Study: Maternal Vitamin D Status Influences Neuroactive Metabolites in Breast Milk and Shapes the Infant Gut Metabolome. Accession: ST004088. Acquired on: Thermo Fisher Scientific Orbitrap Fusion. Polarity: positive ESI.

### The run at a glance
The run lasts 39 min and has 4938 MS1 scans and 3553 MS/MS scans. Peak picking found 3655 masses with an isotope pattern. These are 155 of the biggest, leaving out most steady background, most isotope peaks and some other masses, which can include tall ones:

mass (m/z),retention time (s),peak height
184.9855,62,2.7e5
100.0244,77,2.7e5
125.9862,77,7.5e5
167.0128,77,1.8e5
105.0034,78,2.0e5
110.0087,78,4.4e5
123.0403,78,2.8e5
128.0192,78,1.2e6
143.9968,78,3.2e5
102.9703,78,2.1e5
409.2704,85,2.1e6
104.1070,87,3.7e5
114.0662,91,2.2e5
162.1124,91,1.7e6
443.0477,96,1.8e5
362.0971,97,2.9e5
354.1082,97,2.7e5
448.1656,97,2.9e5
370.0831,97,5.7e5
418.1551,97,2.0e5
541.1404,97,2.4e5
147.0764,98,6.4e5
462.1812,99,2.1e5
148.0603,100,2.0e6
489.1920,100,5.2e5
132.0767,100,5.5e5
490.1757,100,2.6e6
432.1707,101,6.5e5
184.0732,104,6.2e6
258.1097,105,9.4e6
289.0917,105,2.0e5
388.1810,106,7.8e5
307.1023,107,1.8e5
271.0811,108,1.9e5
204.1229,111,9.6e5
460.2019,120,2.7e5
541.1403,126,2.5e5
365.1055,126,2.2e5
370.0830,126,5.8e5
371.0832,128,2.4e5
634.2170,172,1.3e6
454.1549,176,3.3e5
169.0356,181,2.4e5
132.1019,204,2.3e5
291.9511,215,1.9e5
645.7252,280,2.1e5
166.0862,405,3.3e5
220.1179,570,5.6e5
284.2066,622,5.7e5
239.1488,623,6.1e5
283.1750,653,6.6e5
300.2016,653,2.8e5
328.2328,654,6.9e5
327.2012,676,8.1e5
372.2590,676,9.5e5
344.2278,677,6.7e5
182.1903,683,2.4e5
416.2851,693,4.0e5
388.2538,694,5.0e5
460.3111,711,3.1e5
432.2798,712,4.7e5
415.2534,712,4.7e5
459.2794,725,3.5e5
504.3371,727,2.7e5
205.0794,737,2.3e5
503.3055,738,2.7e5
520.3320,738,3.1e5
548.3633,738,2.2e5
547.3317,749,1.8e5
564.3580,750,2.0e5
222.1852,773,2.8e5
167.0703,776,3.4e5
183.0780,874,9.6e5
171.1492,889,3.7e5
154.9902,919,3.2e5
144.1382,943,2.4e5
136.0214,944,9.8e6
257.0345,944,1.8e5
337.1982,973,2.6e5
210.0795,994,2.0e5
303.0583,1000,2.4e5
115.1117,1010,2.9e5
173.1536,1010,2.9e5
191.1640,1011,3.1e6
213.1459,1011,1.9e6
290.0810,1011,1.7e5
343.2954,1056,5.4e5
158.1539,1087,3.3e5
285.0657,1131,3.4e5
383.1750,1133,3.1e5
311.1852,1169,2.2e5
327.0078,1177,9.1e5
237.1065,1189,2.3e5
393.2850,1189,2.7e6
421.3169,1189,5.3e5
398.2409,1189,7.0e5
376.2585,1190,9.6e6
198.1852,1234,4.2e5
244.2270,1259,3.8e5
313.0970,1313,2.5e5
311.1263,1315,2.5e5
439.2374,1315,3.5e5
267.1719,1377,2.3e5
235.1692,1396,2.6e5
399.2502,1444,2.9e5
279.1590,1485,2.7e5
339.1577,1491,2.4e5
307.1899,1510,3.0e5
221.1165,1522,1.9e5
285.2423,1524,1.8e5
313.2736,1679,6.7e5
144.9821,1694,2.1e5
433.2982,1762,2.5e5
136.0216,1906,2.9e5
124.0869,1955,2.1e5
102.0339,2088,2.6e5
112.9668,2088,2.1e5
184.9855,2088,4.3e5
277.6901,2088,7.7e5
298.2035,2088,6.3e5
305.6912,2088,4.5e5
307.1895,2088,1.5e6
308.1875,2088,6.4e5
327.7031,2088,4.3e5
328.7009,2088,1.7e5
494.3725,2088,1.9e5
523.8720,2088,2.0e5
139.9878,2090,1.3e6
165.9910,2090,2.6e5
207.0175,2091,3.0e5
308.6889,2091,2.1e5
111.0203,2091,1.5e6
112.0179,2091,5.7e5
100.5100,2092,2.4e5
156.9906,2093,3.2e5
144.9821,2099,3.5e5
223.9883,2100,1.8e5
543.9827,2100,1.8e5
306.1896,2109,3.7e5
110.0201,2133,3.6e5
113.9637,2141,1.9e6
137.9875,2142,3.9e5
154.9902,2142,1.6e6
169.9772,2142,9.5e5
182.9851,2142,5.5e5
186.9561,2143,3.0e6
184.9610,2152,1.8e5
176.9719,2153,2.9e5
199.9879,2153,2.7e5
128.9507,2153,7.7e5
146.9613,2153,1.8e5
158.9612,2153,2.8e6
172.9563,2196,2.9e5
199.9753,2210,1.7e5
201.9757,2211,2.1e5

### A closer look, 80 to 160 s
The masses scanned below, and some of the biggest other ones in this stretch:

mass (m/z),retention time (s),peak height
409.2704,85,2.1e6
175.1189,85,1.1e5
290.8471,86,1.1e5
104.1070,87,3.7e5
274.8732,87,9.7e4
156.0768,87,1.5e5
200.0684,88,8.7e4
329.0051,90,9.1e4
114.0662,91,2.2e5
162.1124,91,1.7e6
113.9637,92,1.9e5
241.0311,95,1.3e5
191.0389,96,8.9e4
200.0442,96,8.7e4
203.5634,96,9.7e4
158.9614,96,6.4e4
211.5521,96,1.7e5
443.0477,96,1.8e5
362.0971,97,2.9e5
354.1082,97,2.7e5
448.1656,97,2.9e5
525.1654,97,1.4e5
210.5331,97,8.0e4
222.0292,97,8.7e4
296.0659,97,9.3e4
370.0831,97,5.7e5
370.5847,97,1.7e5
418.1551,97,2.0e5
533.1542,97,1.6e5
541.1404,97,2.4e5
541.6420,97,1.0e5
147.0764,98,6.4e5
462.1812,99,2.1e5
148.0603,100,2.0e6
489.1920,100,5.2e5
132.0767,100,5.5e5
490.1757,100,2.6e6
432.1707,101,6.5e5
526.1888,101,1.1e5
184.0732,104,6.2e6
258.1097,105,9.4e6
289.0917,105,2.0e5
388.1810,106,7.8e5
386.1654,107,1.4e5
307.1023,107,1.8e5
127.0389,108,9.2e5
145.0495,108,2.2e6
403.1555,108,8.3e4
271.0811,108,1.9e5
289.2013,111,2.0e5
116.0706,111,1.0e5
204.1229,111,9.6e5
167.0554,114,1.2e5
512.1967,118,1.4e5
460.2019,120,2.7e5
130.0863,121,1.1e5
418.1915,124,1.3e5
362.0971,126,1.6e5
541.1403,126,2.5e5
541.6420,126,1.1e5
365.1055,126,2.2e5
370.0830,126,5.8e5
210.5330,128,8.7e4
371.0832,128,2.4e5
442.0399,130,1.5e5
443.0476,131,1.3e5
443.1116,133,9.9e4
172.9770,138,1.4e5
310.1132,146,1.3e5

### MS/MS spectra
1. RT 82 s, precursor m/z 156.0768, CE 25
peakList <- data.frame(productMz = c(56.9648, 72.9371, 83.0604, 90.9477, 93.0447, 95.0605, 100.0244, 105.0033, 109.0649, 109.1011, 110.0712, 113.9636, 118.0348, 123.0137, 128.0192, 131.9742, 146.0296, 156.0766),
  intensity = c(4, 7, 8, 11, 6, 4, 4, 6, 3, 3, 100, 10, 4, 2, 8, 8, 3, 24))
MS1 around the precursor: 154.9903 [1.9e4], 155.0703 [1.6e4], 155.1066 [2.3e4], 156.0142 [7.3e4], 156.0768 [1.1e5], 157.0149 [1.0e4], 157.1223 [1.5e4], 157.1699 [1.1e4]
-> Likely histidine, NC(Cc1c[nH]cn1)C(=O)O or a close isomer (C6H9N3O2, [M+H]+). (p = 0.79).
Peak formulas, by exact mass: 83.0604 = C4H7N2+ loss of C2H3NO2; 93.0447 = C5H5N2+ loss of CH5NO2; 95.0605 = C5H7N2+ loss of CH3NO2; 110.0712 = C5H8N3+ loss of CH2O2; 156.0766 = precursor
Chance of each structure for C6H9N3O2 [M+H]+: histidine, NC(Cc1c[nH]cn1)C(=O)O (44%); other (56%)

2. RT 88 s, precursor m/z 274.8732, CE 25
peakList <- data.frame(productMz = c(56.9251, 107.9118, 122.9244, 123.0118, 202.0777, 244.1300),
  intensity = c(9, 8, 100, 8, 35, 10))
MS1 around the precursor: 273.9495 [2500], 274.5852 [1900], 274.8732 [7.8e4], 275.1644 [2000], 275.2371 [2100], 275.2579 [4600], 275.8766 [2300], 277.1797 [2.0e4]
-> Likely inorganic or metal-containing ion. This scan alone may not settle the call. (p = 0.78)

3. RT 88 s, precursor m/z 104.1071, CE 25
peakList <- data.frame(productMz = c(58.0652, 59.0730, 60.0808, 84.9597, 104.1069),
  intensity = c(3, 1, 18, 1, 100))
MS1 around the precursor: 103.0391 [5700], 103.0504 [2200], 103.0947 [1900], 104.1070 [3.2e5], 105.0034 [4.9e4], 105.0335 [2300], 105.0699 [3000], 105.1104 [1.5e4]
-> [M]+ of C5H14NO: Choline, C[N+](C)(C)CCO. (p = 0.93).
Peak formulas, by exact mass: 58.0652 = C3H8N+ dimethyliminium; 60.0808 = C3H10N+ protonated trimethylamine; 104.1069 = precursor
Chance of each structure for C5H14NO [M]+: Choline, C[N+](C)(C)CCO (93%); other (7%)

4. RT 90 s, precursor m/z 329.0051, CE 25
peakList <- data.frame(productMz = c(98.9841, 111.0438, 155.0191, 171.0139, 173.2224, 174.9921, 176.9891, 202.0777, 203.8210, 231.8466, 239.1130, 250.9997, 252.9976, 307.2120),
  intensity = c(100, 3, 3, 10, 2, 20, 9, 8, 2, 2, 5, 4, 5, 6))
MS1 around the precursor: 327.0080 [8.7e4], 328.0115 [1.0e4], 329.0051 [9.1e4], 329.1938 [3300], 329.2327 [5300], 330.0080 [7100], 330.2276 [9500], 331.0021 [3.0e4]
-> Tentative composition C9H19Cl3O4P+. The selected precursor is its M+2 isotope peak. (p = 0.77)

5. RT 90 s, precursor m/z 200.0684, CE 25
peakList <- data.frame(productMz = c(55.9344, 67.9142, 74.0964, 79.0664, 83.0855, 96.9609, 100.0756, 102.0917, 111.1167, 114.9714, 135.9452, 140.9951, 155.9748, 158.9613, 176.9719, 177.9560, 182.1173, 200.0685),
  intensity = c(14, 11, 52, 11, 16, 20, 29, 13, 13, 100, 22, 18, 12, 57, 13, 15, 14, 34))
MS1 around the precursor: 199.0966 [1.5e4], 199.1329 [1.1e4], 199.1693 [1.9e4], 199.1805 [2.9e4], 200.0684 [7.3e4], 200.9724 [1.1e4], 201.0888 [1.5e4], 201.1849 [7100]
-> Ion formula C7H15KNO3+; adduct and structure open. This ion alone may not settle the call. Much of the strong signal is not assigned to this ion.

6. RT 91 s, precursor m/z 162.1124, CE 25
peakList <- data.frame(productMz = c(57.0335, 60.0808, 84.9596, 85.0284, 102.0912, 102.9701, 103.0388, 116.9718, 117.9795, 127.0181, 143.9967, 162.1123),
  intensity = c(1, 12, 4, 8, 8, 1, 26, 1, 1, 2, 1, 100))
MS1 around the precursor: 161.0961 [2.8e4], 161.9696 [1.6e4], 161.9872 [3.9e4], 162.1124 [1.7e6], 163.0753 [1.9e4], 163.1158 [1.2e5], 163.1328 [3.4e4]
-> Ion formula C7H16NO3+; adduct and structure open. (p = 1.00).
Peak formulas, by exact mass: 60.0808 = C3H10N+ loss of C4H6O3; 85.0284 = C4H5O2+; 102.0912 = C5H12NO+ loss of C2H4O2; 103.0388 = C4H7O3+ loss of C3H9N; 162.1123 = precursor

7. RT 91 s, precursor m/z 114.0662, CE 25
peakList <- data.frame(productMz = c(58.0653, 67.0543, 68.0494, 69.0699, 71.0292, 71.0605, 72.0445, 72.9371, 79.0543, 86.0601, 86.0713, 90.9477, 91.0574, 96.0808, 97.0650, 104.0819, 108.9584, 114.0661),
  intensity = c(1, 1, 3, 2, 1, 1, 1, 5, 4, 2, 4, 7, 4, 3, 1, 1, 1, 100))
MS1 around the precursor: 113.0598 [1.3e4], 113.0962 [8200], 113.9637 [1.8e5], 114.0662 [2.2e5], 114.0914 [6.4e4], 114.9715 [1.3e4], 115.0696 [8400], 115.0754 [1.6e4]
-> Likely formula C4H7N3O ([M+H]+, ion C4H8N3O+). The spectrum may be mixed.

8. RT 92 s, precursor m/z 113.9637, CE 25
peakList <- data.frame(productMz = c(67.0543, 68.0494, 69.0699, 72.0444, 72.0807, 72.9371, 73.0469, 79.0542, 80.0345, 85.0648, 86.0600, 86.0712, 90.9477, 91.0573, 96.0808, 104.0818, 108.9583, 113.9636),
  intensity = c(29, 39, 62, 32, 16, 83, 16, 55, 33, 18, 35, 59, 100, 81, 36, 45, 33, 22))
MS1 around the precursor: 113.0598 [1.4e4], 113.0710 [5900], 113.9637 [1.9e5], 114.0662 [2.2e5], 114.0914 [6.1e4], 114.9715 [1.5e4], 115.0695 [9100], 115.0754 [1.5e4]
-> Not annotated. The spectrum may be mixed.

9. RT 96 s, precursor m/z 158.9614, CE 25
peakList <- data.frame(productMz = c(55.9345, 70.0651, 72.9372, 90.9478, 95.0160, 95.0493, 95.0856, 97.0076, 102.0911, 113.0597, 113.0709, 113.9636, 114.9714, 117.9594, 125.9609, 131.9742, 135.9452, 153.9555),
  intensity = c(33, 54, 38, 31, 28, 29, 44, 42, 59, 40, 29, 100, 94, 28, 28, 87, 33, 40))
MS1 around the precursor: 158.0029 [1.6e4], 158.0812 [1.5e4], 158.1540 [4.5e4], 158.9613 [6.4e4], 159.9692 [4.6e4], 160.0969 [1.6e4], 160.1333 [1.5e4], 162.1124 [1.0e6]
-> Likely salt cluster ion. (p = 0.80)

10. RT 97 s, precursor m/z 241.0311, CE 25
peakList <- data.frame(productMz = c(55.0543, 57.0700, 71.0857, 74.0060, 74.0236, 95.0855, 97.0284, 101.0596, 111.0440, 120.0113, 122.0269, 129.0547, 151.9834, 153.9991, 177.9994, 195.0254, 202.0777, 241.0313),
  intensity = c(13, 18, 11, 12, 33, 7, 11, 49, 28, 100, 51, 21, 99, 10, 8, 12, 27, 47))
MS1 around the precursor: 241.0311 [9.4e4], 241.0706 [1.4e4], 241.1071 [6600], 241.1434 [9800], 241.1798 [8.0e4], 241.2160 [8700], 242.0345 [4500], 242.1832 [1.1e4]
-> Formula C6H12N2O4S2, ion [M+H]+. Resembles Cystine (NC(CSSCC(N)C(=O)O)C(=O)O) but not peak for peak; possibly an isomer.
Peak formulas, by exact mass: 74.0060 = C2H4NS+ loss of C4H9NO4S; 74.0236 = C2H4NO2+ loss of C4H9NO2S2; 120.0113 = C3H6NO2S+ loss of C3H7NO2S; 122.0269 = C3H8NO2S+ loss of C3H5NO2S; 151.9834 = C3H6NO2S2+ loss of C3H7NO2; 153.9991 = C3H8NO2S2+ loss of C3H5NO2; 177.9994 = C5H8NO2S2+ loss of CH5NO2; 195.0254 = C5H11N2O2S2+ loss of CH2O2; 241.0313 = precursor

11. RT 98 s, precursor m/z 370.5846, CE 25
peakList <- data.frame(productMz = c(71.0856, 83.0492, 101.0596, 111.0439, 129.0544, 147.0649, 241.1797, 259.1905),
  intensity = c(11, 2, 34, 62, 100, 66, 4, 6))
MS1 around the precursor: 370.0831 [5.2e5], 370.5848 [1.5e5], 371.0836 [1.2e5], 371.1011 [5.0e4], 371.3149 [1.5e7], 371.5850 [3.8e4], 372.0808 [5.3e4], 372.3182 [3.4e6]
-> Fragments with one fitting formula: 129.0544 C6H9O3+, 111.0439 C6H7O2+, 101.0596 C5H9O2+, 71.0856 C5H11+. The spectrum may be mixed.

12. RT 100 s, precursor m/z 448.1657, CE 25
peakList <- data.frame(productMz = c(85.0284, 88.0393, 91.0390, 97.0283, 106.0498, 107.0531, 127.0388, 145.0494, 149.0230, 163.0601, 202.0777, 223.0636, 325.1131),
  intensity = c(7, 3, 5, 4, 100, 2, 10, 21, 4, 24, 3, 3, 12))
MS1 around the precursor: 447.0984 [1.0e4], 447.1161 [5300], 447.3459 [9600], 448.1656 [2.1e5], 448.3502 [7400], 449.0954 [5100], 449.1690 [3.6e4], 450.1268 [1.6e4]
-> Candidate ion formulas, none certain: C15H30NO14+ 0.76. Top candidate: [M+NH4]+ of C15H26O14. Under C15H30NO14+: fragment formulas: 325.1131 C12H21O10+, 163.0601 C6H11O5+, 145.0494 C6H9O4+, 127.0388 C6H7O3+, 97.0283 C5H5O2+, 91.0390 C3H7O3+, 85.0284 C4H5O2+.

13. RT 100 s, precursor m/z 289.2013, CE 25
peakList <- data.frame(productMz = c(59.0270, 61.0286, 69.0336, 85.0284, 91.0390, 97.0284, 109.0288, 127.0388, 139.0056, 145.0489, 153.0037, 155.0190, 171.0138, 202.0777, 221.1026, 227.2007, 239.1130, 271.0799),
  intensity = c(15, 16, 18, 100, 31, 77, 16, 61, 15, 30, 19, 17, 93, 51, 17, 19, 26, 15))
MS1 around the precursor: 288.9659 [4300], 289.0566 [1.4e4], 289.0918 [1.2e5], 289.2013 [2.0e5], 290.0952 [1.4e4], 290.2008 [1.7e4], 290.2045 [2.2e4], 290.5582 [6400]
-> Fragments with one fitting formula: 91.0390 C3H7O3+, 85.0284 C4H5O2+, 69.0336 C4H5O+, 61.0286 C2H5O2+.

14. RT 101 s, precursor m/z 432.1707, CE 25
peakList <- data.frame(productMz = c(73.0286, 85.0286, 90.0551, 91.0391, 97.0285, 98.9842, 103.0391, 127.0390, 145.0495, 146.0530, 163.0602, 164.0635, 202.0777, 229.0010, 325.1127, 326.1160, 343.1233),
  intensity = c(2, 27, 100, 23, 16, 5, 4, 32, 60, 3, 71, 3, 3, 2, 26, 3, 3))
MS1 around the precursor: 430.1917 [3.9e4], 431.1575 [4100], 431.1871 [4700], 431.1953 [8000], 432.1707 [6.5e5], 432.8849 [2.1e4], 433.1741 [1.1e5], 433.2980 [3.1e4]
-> Tentative composition C15H30NO13+. (p = 0.58).
Peak formulas, by exact mass: 85.0286 = C4H5O2+; 91.0391 = C3H7O3+; 97.0285 = C5H5O2+; 127.0390 = C6H7O3+; 145.0495 = C6H9O4+; 163.0602 = C6H11O5+; 325.1127 = C12H21O10+ loss of C3H9NO3

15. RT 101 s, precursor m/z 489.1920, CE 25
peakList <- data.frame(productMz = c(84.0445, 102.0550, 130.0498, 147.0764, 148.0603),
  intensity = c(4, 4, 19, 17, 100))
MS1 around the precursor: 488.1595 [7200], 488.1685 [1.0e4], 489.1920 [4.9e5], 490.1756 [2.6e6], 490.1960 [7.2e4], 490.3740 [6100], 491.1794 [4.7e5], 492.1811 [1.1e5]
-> Candidate ion formulas, none certain: C17H33N2O14+ 0.90. Under C17H33N2O14+: fragments: 148.0603 C5H10NO4+, 147.0764 C5H11N2O3+, 130.0498 C5H8NO3+, 102.0550 C4H8NO2+, 84.0445 C4H6NO+.

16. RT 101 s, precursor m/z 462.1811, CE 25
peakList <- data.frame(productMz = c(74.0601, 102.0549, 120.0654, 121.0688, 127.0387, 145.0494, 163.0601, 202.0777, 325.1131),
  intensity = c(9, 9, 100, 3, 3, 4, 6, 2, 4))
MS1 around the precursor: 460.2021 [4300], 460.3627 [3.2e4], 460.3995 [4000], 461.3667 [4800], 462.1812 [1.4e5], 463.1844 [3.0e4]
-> Precursor ion composition C16H32NO14+; no structure assigned.
Peak formulas, by exact mass: 163.0601 = C6H11O5+

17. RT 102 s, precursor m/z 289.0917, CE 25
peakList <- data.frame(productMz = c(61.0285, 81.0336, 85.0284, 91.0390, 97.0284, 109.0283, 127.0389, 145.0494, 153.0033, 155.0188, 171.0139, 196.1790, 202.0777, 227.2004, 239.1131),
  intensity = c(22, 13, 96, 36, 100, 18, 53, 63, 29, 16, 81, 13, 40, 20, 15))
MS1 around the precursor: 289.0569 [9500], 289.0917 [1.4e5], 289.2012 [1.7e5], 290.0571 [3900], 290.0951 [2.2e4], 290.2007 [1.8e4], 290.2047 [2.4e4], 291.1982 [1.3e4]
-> Ion formula C12H17O8+; adduct and structure open. (p = 0.94).
Peak formulas, by exact mass: 61.0285 = C2H5O2+; 81.0336 = C5H5O+; 85.0284 = C4H5O2+; 91.0390 = C3H7O3+ loss of C9H10O5; 97.0284 = C5H5O2+ loss of C7H12O6; 109.0283 = C6H5O2+ loss of C6H12O6; 127.0389 = C6H7O3+ loss of C6H10O5; 145.0494 = C6H9O4+ loss of C6H8O4

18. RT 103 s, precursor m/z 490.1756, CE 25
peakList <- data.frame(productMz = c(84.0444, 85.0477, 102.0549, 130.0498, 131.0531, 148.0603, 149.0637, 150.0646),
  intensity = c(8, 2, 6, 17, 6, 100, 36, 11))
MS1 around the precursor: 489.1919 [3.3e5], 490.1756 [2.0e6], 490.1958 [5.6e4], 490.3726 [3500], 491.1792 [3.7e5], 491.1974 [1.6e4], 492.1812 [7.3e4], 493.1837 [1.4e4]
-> Likely magnesium adduct ion: MgC17H30N4O11+. (p = 0.56)

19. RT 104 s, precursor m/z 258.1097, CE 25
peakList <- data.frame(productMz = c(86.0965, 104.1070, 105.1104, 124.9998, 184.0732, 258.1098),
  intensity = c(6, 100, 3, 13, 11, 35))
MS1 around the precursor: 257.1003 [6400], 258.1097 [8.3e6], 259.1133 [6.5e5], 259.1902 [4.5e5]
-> Neutral formula C8H20NO6P ([M+H]+); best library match Glycero-3-phosphocholine, SMILES C[N+](C)(C)CCOP(=O)([O-])OCC(O)CO.
Peak formulas, by exact mass: 86.0965 = C5H12N+ loss of C3H9O6P; 104.1070 = C5H14NO+ loss of C3H7O5P; 124.9998 = C2H6O4P+ loss of C6H15NO2; 184.0732 = C5H15NO4P+ loss of C3H6O2; 258.1098 = precursor

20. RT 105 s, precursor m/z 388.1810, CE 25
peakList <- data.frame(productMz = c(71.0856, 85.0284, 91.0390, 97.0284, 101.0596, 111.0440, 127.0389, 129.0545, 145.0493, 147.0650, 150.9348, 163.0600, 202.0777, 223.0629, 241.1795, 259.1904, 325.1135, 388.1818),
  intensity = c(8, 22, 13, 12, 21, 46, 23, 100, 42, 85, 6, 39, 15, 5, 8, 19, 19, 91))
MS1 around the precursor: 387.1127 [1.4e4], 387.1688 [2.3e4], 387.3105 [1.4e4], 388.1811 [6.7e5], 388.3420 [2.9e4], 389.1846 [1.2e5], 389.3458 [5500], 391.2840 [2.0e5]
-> Likely formula C14H26O11 ([M+NH4]+, ion C14H30NO11+). (p = 0.85).
Peak formulas, by exact mass: 71.0856 = C5H11+; 85.0284 = C4H5O2+; 91.0390 = C3H7O3+; 97.0284 = C5H5O2+; 101.0596 = C5H9O2+; 111.0440 = C6H7O2+; 127.0389 = C6H7O3+; 129.0545 = C6H9O3+; 145.0493 = C6H9O4+; 147.0650 = C6H11O4+; 163.0600 = C6H11O5+; 325.1135 = C12H21O10+; 388.1818 = precursor

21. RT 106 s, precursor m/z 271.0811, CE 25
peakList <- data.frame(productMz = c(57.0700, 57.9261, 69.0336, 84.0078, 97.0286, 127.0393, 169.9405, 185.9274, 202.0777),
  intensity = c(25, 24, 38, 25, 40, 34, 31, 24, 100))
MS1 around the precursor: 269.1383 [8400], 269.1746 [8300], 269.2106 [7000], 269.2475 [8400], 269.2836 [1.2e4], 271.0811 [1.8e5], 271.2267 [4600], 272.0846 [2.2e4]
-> Ion formula C12H15O7+; adduct and structure open. This ion alone may not settle the call. Much of the strong signal is not assigned to this ion.

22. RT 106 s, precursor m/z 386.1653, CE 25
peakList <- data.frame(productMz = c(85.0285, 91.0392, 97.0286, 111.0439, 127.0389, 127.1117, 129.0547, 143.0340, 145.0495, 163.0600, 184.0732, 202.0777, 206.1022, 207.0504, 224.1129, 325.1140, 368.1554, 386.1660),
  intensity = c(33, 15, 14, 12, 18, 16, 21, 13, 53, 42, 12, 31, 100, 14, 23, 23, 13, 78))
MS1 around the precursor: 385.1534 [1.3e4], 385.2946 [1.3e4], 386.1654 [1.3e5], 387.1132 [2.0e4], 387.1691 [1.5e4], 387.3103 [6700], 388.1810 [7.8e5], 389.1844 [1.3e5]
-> Likely formula C14H27NO11 ([M+H]+, ion C14H28NO11+). (p = 0.71). Likely class: Organooxygen compounds.
Peak formulas, by exact mass: 85.0285 = C4H5O2+; 91.0392 = C3H7O3+; 97.0286 = C5H5O2+; 111.0439 = C6H7O2+; 127.0389 = C6H7O3+; 127.1117 = C8H15O+; 129.0547 = C6H9O3+; 143.0340 = C6H7O4+; 145.0495 = C6H9O4+; 163.0600 = C6H11O5+; 206.1022 = C8H16NO5+ loss of C6H12O6; 207.0504 = C7H11O7+ loss of C7H17NO4; 224.1129 = C8H18NO6+ loss of C6H10O5; 325.1140 = C12H21O10+ loss of C2H7NO; 368.1554 = C14H26NO10+ loss of H2O; 386.1660 = precursor

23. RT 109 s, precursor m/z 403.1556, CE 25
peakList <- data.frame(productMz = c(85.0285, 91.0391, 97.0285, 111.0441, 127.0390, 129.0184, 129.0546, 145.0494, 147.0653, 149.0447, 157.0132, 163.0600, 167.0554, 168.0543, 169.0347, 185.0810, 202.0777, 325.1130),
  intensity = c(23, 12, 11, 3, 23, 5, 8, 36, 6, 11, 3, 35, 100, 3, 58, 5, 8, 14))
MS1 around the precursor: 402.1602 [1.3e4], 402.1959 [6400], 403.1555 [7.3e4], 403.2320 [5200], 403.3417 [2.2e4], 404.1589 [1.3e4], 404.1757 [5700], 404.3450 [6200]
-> Fragments with one fitting formula: 129.0546 C6H9O3+, 129.0184 C5H5O4+, 127.0390 C6H7O3+, 97.0285 C5H5O2+, 91.0391 C3H7O3+, 85.0285 C4H5O2+.

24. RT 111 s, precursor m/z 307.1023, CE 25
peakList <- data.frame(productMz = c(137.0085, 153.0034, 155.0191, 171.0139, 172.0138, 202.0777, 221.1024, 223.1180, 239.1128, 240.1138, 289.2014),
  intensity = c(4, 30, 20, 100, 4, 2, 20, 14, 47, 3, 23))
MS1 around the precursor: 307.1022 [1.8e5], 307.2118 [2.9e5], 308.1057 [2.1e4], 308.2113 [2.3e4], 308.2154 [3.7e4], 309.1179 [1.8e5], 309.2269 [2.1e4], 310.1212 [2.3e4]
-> Tentative composition C12H19O9+. This ion alone may not settle the call. (p = 0.90) The spectrum may be mixed.
Peak formulas, by exact mass: 221.1024 = C9H17O6+ loss of C3H2O3; 223.1180 = C9H19O6+ loss of C3O3

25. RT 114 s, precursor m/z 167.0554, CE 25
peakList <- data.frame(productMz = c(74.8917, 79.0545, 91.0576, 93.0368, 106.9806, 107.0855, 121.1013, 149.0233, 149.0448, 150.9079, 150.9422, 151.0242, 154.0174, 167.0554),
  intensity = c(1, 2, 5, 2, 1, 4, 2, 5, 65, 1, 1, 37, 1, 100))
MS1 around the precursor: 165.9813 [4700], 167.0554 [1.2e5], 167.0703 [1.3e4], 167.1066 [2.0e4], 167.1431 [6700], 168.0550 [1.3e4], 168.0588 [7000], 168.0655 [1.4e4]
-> Likely siloxane background ion. (p = 0.95)

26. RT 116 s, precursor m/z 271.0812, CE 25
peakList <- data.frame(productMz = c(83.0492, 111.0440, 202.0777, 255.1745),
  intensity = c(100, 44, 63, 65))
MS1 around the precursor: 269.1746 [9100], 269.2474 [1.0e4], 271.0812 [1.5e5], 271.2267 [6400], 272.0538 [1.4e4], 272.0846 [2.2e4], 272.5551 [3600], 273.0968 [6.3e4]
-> Tentative composition C12H15O7+. This ion alone may not settle the call. (p = 0.84).
Peak formulas, by exact mass: 83.0492 = C5H7O+ loss of C7H8O6; 111.0440 = C6H7O2+ loss of C6H8O5

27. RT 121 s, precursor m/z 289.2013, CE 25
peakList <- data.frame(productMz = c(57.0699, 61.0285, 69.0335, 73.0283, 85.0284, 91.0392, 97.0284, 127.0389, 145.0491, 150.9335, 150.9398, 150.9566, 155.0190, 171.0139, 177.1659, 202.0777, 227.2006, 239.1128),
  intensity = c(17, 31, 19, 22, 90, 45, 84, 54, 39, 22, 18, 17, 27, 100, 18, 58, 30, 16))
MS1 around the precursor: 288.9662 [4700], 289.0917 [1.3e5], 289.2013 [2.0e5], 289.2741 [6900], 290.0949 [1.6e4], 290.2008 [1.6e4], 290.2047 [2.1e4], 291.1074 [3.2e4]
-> Fragments with one fitting formula: 91.0392 C3H7O3+, 85.0284 C4H5O2+, 73.0283 C3H5O2+, 69.0335 C4H5O+, 61.0285 C2H5O2+, 57.0699 C4H9+.

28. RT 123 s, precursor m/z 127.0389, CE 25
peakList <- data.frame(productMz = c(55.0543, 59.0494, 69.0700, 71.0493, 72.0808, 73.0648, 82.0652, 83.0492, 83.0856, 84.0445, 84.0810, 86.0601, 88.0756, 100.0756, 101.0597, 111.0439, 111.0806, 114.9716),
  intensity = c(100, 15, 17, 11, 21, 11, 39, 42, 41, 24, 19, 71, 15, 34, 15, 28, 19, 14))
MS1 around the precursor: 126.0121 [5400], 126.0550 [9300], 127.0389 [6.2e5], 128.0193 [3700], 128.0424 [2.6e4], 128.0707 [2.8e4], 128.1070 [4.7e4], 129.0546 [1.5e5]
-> This mass peaks at the same time as that of scan 20, which has this ion among its fragments, so it may be a piece broken off in the ion source. Going by this scan only: Losses from the precursor: CO2 to 83.0492. Fragments with one fitting formula: 111.0439 C6H7O2+, 83.0492 C5H7O+, 71.0493 C4H7O+, 55.0543 C4H7+.

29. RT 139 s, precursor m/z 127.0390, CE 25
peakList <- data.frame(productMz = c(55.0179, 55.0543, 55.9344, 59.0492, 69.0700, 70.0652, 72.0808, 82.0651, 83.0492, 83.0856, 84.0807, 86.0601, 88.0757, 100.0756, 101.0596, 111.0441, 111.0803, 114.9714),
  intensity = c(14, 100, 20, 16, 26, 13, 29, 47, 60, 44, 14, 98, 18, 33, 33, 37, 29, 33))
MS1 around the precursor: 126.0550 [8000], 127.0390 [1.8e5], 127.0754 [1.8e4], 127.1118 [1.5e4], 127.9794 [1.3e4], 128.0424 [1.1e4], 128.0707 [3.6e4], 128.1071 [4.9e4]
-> This mass peaks at the same time as that of scan 20, whose fragments include this mass, so it may be a piece broken off in the ion source. From this scan alone: Losses from the precursor: CO2 to 83.0492. Fragments with one fitting formula: 111.0441 C6H7O2+, 83.0492 C5H7O+, 55.0543 C4H7+, 55.0179 C3H3O+.

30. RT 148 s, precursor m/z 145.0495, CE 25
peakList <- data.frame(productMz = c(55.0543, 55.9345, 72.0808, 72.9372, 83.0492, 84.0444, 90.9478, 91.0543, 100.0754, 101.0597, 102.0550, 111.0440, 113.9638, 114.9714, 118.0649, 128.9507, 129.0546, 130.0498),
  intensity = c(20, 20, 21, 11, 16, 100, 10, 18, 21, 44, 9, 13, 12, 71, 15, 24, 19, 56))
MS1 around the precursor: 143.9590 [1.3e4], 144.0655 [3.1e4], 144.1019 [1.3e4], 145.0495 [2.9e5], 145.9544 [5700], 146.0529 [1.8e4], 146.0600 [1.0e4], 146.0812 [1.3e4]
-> Ion formula C6H9O4+; adduct and structure open. This scan alone may not settle the call. Much of the strong signal is not assigned to this ion.

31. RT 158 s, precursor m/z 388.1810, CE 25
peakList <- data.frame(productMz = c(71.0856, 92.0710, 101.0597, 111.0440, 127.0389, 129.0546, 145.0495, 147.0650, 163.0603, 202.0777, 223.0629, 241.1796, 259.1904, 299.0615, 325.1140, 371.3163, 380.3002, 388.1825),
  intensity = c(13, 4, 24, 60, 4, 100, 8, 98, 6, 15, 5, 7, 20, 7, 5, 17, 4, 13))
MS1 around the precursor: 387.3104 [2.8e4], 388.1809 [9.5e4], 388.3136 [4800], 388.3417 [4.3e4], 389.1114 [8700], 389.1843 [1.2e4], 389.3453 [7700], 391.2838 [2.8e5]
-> Likely formula C14H26O11 ([M+NH4]+, ion C14H30NO11+). (p = 0.85).
Peak formulas, by exact mass: 71.0856 = C5H11+; 101.0597 = C5H9O2+; 111.0440 = C6H7O2+; 127.0389 = C6H7O3+; 129.0546 = C6H9O3+; 145.0495 = C6H9O4+; 147.0650 = C6H11O4+; 163.0603 = C6H11O5+; 325.1140 = C12H21O10+; 388.1825 = precursor

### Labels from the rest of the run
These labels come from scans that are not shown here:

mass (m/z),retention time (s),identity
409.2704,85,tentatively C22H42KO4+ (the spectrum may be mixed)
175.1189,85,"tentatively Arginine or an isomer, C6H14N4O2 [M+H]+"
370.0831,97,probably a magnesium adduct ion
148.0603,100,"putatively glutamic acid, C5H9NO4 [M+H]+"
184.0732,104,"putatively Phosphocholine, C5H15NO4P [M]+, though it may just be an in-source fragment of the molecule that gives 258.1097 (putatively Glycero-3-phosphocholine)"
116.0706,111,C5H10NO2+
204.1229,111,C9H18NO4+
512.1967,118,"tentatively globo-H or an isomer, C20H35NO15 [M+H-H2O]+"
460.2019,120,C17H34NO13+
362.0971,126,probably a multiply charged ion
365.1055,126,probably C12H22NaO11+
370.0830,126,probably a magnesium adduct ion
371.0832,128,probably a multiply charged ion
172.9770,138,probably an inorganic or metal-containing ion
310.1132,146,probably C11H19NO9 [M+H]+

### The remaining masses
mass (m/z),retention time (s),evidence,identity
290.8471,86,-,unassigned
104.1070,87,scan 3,"Choline, C5H14NO [M]+"
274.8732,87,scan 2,probably an inorganic or metal-containing ion
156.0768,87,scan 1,"likely histidine or an isomer, C6H9N3O2 [M+H]+"
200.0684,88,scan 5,probably C7H15KNO3+ (the spectrum may be mixed)
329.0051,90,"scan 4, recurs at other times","perhaps an isotope peak of C9H19Cl3O4P+ (perhaps background, or a peak's tail)"
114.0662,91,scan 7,probably C4H7N3O [M+H]+ (the spectrum may be mixed)
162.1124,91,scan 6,C7H16NO3+
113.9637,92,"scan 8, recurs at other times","unassigned (perhaps background, or a peak's tail)"
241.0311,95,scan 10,"tentatively Cystine or an isomer, C6H12N2O4S2 [M+H]+"
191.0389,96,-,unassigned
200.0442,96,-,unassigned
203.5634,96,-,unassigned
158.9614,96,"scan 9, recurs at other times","probably a salt cluster ion (perhaps background, or a peak's tail)"
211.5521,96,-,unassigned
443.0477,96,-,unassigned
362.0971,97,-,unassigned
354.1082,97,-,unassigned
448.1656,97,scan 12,unassigned
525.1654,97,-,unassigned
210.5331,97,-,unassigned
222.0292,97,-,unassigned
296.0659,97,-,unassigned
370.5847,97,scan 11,unassigned
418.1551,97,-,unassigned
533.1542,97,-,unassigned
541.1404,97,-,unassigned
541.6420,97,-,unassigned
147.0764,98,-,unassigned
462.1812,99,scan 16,C16H32NO14+
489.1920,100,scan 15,unassigned
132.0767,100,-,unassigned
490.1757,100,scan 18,probably a magnesium adduct ion
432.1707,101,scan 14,tentatively C15H30NO13+
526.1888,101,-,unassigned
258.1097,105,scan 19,"putatively Glycero-3-phosphocholine, C8H20NO6P [M+H]+"
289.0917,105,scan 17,C12H17O8+
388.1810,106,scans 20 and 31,probably C14H26O11 [M+NH4]+
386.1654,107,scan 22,probably C14H27NO11 [M+H]+
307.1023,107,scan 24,tentatively C12H19O9+ (the spectrum may be mixed)
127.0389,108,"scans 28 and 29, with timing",probably an in-source fragment of the molecule that gives 388.1810 (C14H26O11)
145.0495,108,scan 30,probably C6H9O4+ (the spectrum may be mixed)
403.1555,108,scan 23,unassigned
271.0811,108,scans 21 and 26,probably C12H15O7+ (the spectrum may be mixed)
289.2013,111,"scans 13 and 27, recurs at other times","unassigned (perhaps background, or a peak's tail)"
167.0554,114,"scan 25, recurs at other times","probably a siloxane background ion (perhaps background, or a peak's tail)"
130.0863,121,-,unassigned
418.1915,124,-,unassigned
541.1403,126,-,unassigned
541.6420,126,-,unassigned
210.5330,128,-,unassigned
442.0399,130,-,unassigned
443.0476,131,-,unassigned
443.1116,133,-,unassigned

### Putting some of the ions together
- At 106 s, 2 masses probably come from one molecule, C14H26O11: 388.1810 [M+NH4]+ and 127.0389 fragment.